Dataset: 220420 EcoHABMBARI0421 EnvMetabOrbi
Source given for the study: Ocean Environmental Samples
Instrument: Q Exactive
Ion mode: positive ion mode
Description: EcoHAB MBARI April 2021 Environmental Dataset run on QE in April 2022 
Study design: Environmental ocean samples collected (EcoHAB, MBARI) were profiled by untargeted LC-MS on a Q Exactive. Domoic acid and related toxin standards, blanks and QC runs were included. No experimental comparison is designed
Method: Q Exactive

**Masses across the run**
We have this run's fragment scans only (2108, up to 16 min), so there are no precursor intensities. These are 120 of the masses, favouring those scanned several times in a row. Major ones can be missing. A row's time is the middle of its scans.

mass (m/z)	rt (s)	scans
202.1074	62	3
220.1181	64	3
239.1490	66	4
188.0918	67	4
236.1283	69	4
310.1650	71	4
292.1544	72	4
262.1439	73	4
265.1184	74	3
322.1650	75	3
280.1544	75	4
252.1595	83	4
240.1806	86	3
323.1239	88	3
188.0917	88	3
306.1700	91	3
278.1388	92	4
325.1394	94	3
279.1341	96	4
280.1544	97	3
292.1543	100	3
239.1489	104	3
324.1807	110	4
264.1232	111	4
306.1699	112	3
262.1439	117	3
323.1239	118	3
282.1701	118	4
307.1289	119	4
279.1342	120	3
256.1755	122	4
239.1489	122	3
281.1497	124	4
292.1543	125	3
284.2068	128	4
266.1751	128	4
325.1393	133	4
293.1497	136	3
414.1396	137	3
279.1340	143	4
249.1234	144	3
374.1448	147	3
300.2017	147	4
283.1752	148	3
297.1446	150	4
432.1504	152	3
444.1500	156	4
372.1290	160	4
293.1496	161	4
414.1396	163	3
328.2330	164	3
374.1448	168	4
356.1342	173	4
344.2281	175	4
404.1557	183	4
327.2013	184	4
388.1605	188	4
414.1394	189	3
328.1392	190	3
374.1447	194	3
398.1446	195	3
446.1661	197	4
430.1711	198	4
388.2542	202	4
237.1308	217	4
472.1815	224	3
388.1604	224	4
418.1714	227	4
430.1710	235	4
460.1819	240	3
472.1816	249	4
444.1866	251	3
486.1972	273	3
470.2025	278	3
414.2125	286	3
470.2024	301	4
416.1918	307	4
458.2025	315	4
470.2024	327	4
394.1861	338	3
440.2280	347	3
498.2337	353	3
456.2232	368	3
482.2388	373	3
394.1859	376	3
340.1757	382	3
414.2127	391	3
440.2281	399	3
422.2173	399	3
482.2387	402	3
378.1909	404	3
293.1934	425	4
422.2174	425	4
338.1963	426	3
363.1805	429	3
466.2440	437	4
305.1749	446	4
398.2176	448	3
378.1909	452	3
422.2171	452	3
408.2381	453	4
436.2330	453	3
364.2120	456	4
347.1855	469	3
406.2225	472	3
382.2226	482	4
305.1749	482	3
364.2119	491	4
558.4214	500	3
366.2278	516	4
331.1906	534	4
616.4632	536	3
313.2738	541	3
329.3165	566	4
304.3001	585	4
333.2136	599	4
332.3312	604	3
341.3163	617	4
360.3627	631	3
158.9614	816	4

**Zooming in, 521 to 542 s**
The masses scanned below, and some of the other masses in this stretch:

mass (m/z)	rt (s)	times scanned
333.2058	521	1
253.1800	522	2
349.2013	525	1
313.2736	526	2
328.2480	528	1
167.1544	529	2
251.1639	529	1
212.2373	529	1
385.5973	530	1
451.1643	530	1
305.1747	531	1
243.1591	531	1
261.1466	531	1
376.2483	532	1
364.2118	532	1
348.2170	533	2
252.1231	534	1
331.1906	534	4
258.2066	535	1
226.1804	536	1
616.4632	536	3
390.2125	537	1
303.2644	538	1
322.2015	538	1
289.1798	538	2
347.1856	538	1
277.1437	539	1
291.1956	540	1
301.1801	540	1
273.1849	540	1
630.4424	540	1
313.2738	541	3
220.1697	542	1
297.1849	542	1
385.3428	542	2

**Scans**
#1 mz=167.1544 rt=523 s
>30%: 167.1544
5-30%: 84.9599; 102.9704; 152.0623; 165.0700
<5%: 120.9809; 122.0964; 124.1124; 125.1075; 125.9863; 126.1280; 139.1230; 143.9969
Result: Ion formula probably C10H19N2+. The call may need more than this one scan.

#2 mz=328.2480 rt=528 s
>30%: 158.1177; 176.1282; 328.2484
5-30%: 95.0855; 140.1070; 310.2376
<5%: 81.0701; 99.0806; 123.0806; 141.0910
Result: C18H33NO4, [M+H]+: CC(C)CC1NC(=O)CCCCCCCC(C)OC(=O)CC1O or an isomer (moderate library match).
Peak assignments:
- 123.0806 C8H11O+
- 140.1070 C8H14NO+
- 158.1177 C8H16NO2+
- 176.1282 C8H18NO3+
- 310.2376 C18H32NO3+
- 328.2484 C18H34NO4+ precursor

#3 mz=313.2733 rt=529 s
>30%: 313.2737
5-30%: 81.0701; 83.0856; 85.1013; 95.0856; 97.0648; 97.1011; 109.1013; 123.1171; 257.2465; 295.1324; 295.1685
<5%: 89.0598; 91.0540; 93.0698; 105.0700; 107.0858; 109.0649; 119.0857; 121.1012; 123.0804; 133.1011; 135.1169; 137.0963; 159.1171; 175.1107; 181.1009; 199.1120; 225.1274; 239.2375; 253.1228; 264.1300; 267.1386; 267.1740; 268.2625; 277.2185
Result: Probably MG 16:0, C19H38O4, as [M+H-H2O]+.
Peak assignments:
- 81.0701 C6H9+
- 83.0856 C6H11+
- 85.1013 C6H13+
- 91.0540 C7H7+
- 93.0698 C7H9+
- 95.0856 C7H11+
- 97.0648 C6H9O+
- 97.1011 C7H13+
- 105.0700 C8H9+
- 107.0858 C8H11+
- 109.0649 C7H9O+
- 109.1013 C8H13+
- 119.0857 C9H11+
- 121.1012 C9H13+
- 123.0804 C8H11O+
- 123.1171 C9H15+
- 133.1011 C10H13+
- 135.1169 C10H15+
- 137.0963 C9H13O+
- 159.1171 C12H15+
- 239.2375 C16H31O+
- 313.2737 C19H37O3+ precursor

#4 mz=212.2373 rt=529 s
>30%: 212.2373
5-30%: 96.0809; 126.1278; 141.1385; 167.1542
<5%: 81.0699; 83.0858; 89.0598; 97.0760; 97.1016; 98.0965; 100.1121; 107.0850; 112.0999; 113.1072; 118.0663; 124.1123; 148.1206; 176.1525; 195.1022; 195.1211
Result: The ion is C14H30N+.

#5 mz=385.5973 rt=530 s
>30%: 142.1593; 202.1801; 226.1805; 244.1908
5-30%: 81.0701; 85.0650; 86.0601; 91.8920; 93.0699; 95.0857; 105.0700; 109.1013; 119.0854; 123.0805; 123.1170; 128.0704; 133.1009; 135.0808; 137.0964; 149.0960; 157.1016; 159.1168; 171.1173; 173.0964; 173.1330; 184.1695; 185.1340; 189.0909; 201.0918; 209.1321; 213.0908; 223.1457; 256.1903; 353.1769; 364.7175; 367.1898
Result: Fragments with one fitting formula: 173.1330 C13H17+, 171.1173 C13H15+, 159.1168 C12H15+, 157.1016 C12H13+, 149.0960 C10H13O+, 142.1593 C9H20N+, 137.0964 C9H13O+, 135.0808 C9H11O+, 133.1009 C10H13+, 128.0704 C6H10NO2+, 123.1170 C9H15+, 123.0805 C8H11O+, 119.0854 C9H11+, 109.1013 C8H13+, 105.0700 C8H9+, 95.0857 C7H11+, 93.0699 C7H9+, 86.0601 C4H8NO+, 85.0650 C5H9O+, 81.0701 C6H9+. Formula: undetermined. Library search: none.

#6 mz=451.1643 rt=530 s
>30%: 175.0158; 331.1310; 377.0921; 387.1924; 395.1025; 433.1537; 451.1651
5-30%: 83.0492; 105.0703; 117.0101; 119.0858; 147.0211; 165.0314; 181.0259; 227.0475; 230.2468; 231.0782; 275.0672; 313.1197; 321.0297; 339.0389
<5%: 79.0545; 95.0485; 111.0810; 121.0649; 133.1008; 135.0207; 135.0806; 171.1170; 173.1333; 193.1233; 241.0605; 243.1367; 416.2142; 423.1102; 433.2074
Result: Ion formula probably C19H33O8P2+.
Peak assignments:
- 83.0492 C5H7O+
- 105.0703 C8H9+
- 119.0858 C9H11+
- 121.0649 C8H9O+
- 133.1008 C10H13+
- 135.0806 C9H11O+
- 147.0211 C5H8O3P+
- 165.0314 C5H10O4P+
- 171.1170 C13H15+
- 175.0158 C6H8O4P+
- 181.0259 C5H10O5P+
- 227.0475 C10H12O4P+
- 231.0782 C10H16O4P+
- 243.1367 C9H24O5P+
- 313.1197 C15H22O5P+
- 321.0297 C11H15O7P2+
- 339.0389 C11H17O8P2+
- 377.0921 C15H23O7P2+
- 395.1025 C15H25O8P2+
- 433.1537 C19H31O7P2+
- 451.1651 C19H33O8P2+ precursor

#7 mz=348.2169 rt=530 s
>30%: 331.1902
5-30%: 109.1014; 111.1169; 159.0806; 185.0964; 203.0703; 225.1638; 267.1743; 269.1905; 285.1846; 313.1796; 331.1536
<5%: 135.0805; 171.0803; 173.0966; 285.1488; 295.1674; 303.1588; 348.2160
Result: Likely formula C20H26O4 ([M+NH4]+, ion C20H30NO4+).
Peak assignments:
- 109.1014 C8H13+
- 111.1169 C8H15+
- 159.0806 C11H11O+
- 185.0964 C13H13O+
- 203.0703 C12H11O3+
- 225.1638 C17H21+
- 267.1743 C19H23O+
- 269.1905 C19H25O+
- 285.1488 C18H21O3+
- 285.1846 C19H25O2+
- 313.1796 C20H25O3+
- 331.1902 C20H27O4+
- 348.2160 C20H30NO4+ precursor

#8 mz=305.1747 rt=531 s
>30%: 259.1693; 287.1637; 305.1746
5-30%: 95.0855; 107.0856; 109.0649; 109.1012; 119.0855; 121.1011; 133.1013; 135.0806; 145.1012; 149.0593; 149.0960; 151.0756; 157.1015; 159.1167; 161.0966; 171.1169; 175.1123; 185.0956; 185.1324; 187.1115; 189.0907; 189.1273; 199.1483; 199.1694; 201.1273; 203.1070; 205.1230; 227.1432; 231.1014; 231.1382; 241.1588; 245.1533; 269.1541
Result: The ion is C18H25O4+.
Peak assignments:
- 95.0855 C7H11+
- 107.0856 C8H11+
- 109.0649 C7H9O+
- 109.1012 C8H13+
- 119.0855 C9H11+
- 121.1011 C9H13+
- 133.1013 C10H13+
- 135.0806 C9H11O+
- 145.1012 C11H13+
- 149.0593 C9H9O2+
- 149.0960 C10H13O+
- 151.0756 C9H11O2+
- 157.1015 C12H13+
- 159.1167 C12H15+
- 161.0966 C11H13O+
- 171.1169 C13H15+
- 175.1123 C12H15O+
- 185.0956 C13H13O+
- 185.1324 C14H17+
- 187.1115 C13H15O+
- 189.0907 C12H13O2+
- 189.1273 C13H17O+
- 199.1483 C15H19+
- 201.1273 C14H17O+
- 203.1070 C13H15O2+
- 205.1230 C13H17O2+
- 227.1432 C16H19O+
- 231.1014 C14H15O3+
- 231.1382 C15H19O2+
- 241.1588 C17H21O+
- 245.1533 C16H21O2+
- 259.1693 C17H23O2+
- 269.1541 C18H21O2+
- 287.1637 C18H23O3+
- 305.1746 C18H25O4+ precursor

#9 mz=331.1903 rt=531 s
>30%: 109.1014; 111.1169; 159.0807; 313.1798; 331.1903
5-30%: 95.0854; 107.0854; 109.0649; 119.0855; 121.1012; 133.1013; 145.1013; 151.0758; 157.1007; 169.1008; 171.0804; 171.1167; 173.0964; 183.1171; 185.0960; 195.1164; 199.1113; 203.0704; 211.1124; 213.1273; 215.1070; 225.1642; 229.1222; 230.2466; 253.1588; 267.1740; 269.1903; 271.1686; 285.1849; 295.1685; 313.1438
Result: Comes out with scan 7, and together they fit one molecule, C20H26O4, as [M+NH4]+ there and [M+H]+ here. The ion is then C20H27O4+.
Peak assignments:
- 95.0854 C7H11+
- 107.0854 C8H11+
- 109.0649 C7H9O+
- 109.1014 C8H13+
- 111.1169 C8H15+
- 119.0855 C9H11+
- 121.1012 C9H13+
- 133.1013 C10H13+
- 145.1013 C11H13+
- 151.0758 C9H11O2+
- 157.1007 C12H13+
- 159.0807 C11H11O+
- 169.1008 C13H13+
- 171.0804 C12H11O+
- 171.1167 C13H15+
- 173.0964 C12H13O+
- 183.1171 C14H15+
- 185.0960 C13H13O+
- 195.1164 C15H15+
- 199.1113 C14H15O+
- 203.0704 C12H11O3+
- 211.1124 C15H15O+
- 213.1273 C15H17O+
- 215.1070 C14H15O2+
- 225.1642 C17H21+
- 229.1222 C15H17O2+
- 253.1588 C18H21O+
- 267.1740 C19H23O+
- 269.1903 C19H25O+
- 271.1686 C18H23O2+
- 285.1849 C19H25O2+
- 295.1685 C20H23O2+
- 313.1798 C20H25O3+
- 331.1903 C20H27O4+ precursor

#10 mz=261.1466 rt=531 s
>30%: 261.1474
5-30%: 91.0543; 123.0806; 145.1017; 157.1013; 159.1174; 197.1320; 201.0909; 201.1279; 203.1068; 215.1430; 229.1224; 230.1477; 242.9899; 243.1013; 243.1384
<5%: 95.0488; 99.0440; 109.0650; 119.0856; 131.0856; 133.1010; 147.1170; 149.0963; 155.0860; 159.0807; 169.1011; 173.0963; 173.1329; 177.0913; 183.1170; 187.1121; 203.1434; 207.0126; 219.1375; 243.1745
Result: Ion formula probably C16H21O3+.
Peak assignments:
- 91.0543 C7H7+
- 95.0488 C6H7O+
- 99.0440 C5H7O2+
- 109.0650 C7H9O+
- 119.0856 C9H11+
- 123.0806 C8H11O+
- 131.0856 C10H11+
- 133.1010 C10H13+
- 145.1017 C11H13+
- 147.1170 C11H15+
- 149.0963 C10H13O+
- 155.0860 C12H11+
- 157.1013 C12H13+
- 159.0807 C11H11O+
- 159.1174 C12H15+
- 169.1011 C13H13+
- 173.0963 C12H13O+
- 173.1329 C13H17+
- 177.0913 C11H13O2+
- 183.1170 C14H15+
- 187.1121 C13H15O+
- 197.1320 C15H17+
- 201.0909 C13H13O2+
- 201.1279 C14H17O+
- 203.1068 C13H15O2+
- 203.1434 C14H19O+
- 215.1430 C15H19O+
- 219.1375 C14H19O2+
- 229.1224 C15H17O2+
- 243.1384 C16H19O2+
- 261.1474 C16H21O3+ precursor

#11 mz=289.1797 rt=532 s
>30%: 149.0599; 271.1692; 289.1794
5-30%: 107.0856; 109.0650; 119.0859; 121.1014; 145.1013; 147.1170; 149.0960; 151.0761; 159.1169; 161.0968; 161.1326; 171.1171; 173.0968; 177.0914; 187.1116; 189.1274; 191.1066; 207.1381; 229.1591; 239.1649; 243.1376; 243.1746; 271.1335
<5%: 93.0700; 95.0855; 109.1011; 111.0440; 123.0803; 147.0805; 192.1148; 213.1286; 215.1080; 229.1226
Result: The ion is C18H25O3+.
Peak assignments:
- 93.0700 C7H9+
- 95.0855 C7H11+
- 107.0856 C8H11+
- 109.0650 C7H9O+
- 109.1011 C8H13+
- 111.0440 C6H7O2+
- 119.0859 C9H11+
- 121.1014 C9H13+
- 123.0803 C8H11O+
- 145.1013 C11H13+
- 147.0805 C10H11O+
- 147.1170 C11H15+
- 149.0599 C9H9O2+
- 149.0960 C10H13O+
- 151.0761 C9H11O2+
- 159.1169 C12H15+
- 161.0968 C11H13O+
- 161.1326 C12H17+
- 171.1171 C13H15+
- 173.0968 C12H13O+
- 177.0914 C11H13O2+
- 187.1116 C13H15O+
- 189.1274 C13H17O+
- 191.1066 C12H15O2+
- 207.1381 C13H19O2+
- 213.1286 C15H17O+
- 229.1226 C15H17O2+
- 229.1591 C16H21O+
- 239.1649 C14H23O3+
- 243.1376 C16H19O2+
- 243.1746 C17H23O+
- 271.1692 C18H23O2+
- 289.1794 C18H25O3+ precursor

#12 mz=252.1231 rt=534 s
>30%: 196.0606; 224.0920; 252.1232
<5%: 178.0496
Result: [M+H]+ of C13H17NO4, probably CCOC(=O)c1cc(C(=O)OCC)c(C)nc1C. Likely class: Pyridines and derivatives.
Peak assignments:
- 196.0606 C9H10NO4+
- 224.0920 C11H14NO4+
- 252.1232 C13H18NO4+ precursor
Chance of each structure for C13H17NO4 [M+H]+:
- 0.73 CCOC(=O)c1cc(C(=O)OCC)c(C)nc1C
- 0.08 diethyl 2-ethylpyridine-3,5-dicarboxylate, CCOC(=O)c1cnc(CC)c(C(=O)OCC)c1
- 0.19 something else

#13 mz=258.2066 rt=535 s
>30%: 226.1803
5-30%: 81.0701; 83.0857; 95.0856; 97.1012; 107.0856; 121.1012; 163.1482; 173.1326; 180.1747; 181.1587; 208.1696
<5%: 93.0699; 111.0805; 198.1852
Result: The ion is C14H28NO3+. Likely class: Fatty Acyls.
Peak assignments:
- 81.0701 C6H9+
- 83.0857 C6H11+
- 93.0699 C7H9+
- 95.0856 C7H11+
- 97.1012 C7H13+
- 107.0856 C8H11+
- 121.1012 C9H13+
- 163.1482 C12H19+
- 173.1326 C13H17+
- 180.1747 C12H22N+
- 181.1587 C12H21O+
- 198.1852 C12H24NO+
- 208.1696 C13H22NO+
- 226.1803 C13H24NO2+

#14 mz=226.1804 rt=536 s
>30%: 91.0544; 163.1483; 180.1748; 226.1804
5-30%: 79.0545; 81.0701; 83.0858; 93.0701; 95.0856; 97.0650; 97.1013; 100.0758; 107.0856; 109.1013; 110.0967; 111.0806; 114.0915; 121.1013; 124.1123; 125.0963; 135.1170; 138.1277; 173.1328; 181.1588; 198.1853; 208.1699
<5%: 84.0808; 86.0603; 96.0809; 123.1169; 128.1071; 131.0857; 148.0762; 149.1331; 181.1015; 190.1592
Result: Level 3: related to the [M+H-H2O]+ ion of Brassylic acid, O=C(O)CCCCCCCCCCCC(=O)O, with +HN -O (-0.9840 Da). 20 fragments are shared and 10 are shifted. That gives C13H24NO2+. Most simply O replaced by NH (such as acid to amide), position undetermined. The link is tentative.
Peak assignments:
- 79.0545 C6H7+
- 81.0701 C6H9+
- 83.0858 C6H11+
- 84.0808 C5H10N+
- 91.0544 C7H7+
- 93.0701 C7H9+
- 95.0856 C7H11+
- 96.0809 C6H10N+
- 97.0650 C6H9O+
- 97.1013 C7H13+
- 100.0758 C5H10NO+
- 107.0856 C8H11+
- 109.1013 C8H13+
- 110.0967 C7H12N+
- 111.0806 C7H11O+
- 114.0915 C6H12NO+
- 121.1013 C9H13+
- 123.1169 C9H15+
- 124.1123 C8H14N+
- 125.0963 C8H13O+
- 128.1071 C7H14NO+
- 131.0857 C10H11+
- 135.1170 C10H15+
- 138.1277 C9H16N+
- 149.1331 C11H17+
- 163.1483 C12H19+
- 173.1328 C13H17+
- 180.1748 C12H22N+
- 181.1588 C12H21O+
- 190.1592 C13H20N+
- 208.1699 C13H22NO+
- 226.1804 C13H24NO2+ precursor

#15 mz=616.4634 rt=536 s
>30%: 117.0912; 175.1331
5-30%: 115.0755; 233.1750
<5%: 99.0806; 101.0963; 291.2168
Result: [M+NH4]+ of C30H62O11: PPG (10), CC(O)COC(C)COC(C)COC(C)COC(C)COC(C)COC(C)COC(C)COC(C)COC(C)CO, or an isomer much like it.
Peak assignments:
- 99.0806 C6H11O+
- 115.0755 C6H11O2+
- 117.0912 C6H13O2+
- 175.1331 C9H19O3+
- 233.1750 C12H25O4+
Chance of each structure for C30H62O11 [M+NH4]+:
- 0.48 PPG (10), CC(O)COC(C)COC(C)COC(C)COC(C)COC(C)COC(C)COC(C)COC(C)COC(C)CO
- 0.10 CC(O)COC(C)COC(C)COC(C)COC(C)COCC(C)OCC(C)OCC(C)OCC(C)OCC(C)O
- 0.42 something else

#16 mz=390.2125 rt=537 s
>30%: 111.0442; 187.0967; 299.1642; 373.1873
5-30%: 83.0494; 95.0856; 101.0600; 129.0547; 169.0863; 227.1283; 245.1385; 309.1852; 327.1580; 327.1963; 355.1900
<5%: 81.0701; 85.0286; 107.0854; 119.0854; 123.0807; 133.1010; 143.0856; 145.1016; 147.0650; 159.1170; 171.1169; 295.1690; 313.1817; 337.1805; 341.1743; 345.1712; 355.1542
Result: The ion is C18H32NO8+.
Peak assignments:
- 83.0494 C5H7O+
- 85.0286 C4H5O2+
- 95.0856 C7H11+
- 101.0600 C5H9O2+
- 111.0442 C6H7O2+
- 129.0547 C6H9O3+
- 169.0863 C9H13O3+
- 187.0967 C9H15O4+
- 227.1283 C12H19O4+
- 245.1385 C12H21O5+
- 373.1873 C18H29O8+

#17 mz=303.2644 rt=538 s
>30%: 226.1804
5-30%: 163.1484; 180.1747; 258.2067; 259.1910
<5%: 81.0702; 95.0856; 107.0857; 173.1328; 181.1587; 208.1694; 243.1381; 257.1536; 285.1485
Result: Ion formula probably C16H35N2O3+.
Peak assignments:
- 163.1484 C12H19+
- 208.1694 C13H22NO+
- 226.1804 C13H24NO2+
- 258.2067 C14H28NO3+

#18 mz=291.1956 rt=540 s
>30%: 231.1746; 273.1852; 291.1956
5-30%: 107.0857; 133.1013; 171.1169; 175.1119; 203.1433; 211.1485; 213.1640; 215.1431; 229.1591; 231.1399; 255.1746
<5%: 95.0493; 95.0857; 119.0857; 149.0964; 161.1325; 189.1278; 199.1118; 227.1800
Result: Likely formula C18H26O3 ([M+H]+, ion C18H27O3+).
Peak assignments:
- 107.0857 C8H11+
- 119.0857 C9H11+
- 133.1013 C10H13+
- 161.1325 C12H17+
- 171.1169 C13H15+
- 175.1119 C12H15O+
- 203.1433 C14H19O+
- 211.1485 C16H19+
- 213.1640 C16H21+
- 215.1431 C15H19O+
- 229.1591 C16H21O+
- 231.1746 C16H23O+
- 255.1746 C18H23O+
- 273.1852 C18H25O2+
- 291.1956 C18H27O3+ precursor

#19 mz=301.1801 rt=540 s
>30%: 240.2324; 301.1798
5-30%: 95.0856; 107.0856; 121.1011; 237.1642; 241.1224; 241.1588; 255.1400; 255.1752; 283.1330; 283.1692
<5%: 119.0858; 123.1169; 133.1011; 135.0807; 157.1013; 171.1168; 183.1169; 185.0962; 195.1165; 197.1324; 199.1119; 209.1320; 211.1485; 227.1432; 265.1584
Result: The ion is C19H25O3+. Much of the strong signal is not assigned to this ion.

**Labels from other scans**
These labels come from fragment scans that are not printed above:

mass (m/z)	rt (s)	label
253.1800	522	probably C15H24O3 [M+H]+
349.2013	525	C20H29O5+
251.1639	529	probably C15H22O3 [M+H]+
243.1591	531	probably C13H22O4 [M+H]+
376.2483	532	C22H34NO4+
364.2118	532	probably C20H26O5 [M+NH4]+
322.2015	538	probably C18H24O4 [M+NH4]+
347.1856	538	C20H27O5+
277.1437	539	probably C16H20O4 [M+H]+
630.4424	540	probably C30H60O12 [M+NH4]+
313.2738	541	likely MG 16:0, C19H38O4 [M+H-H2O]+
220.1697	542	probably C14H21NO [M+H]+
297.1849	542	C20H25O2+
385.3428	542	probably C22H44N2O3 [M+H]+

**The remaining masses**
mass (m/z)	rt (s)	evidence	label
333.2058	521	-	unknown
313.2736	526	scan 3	likely MG 16:0, C19H38O4 [M+H-H2O]+
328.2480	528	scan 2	tentatively CC(C)CC1NC(=O)CCCCCCCC(C)OC(=O)CC1O or an isomer, C18H33NO4 [M+H]+
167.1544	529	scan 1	tentatively C10H19N2+
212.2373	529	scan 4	probably C14H30N+
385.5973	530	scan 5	unknown
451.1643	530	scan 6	tentatively C19H33O8P2+
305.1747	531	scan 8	C18H25O4+
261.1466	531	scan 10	tentatively C16H21O3+
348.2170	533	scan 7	probably C20H26O4 [M+NH4]+
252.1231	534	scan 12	likely CCOC(=O)c1cc(C(=O)OCC)c(C)nc1C, C13H17NO4 [M+H]+
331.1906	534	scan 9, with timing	probably [M+H]+ of the molecule that gives 348.2170 (C20H26O4)
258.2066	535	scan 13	C14H28NO3+
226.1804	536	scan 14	C13H24NO2+
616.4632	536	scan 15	PPG (10) or an isomer, C30H62O11 [M+NH4]+, usually a lab contaminant
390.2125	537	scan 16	C18H32NO8+
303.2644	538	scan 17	tentatively C16H35N2O3+
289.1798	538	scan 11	C18H25O3+
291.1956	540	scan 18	probably C18H26O3 [M+H]+
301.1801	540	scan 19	probably C19H25O3+ (the spectrum may be mixed)
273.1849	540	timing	probably [M+H-H2O]+ of the molecule that gives 291.1956 (C18H26O3)

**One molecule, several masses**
- At 533 s, 2 masses probably come from one molecule, C20H26O4: 348.2170 [M+NH4]+ and 331.1906 [M+H]+.
- At 540 s, 2 masses probably come from one molecule, C18H26O3: 291.1956 [M+H]+ and 273.1849 [M+H-H2O]+.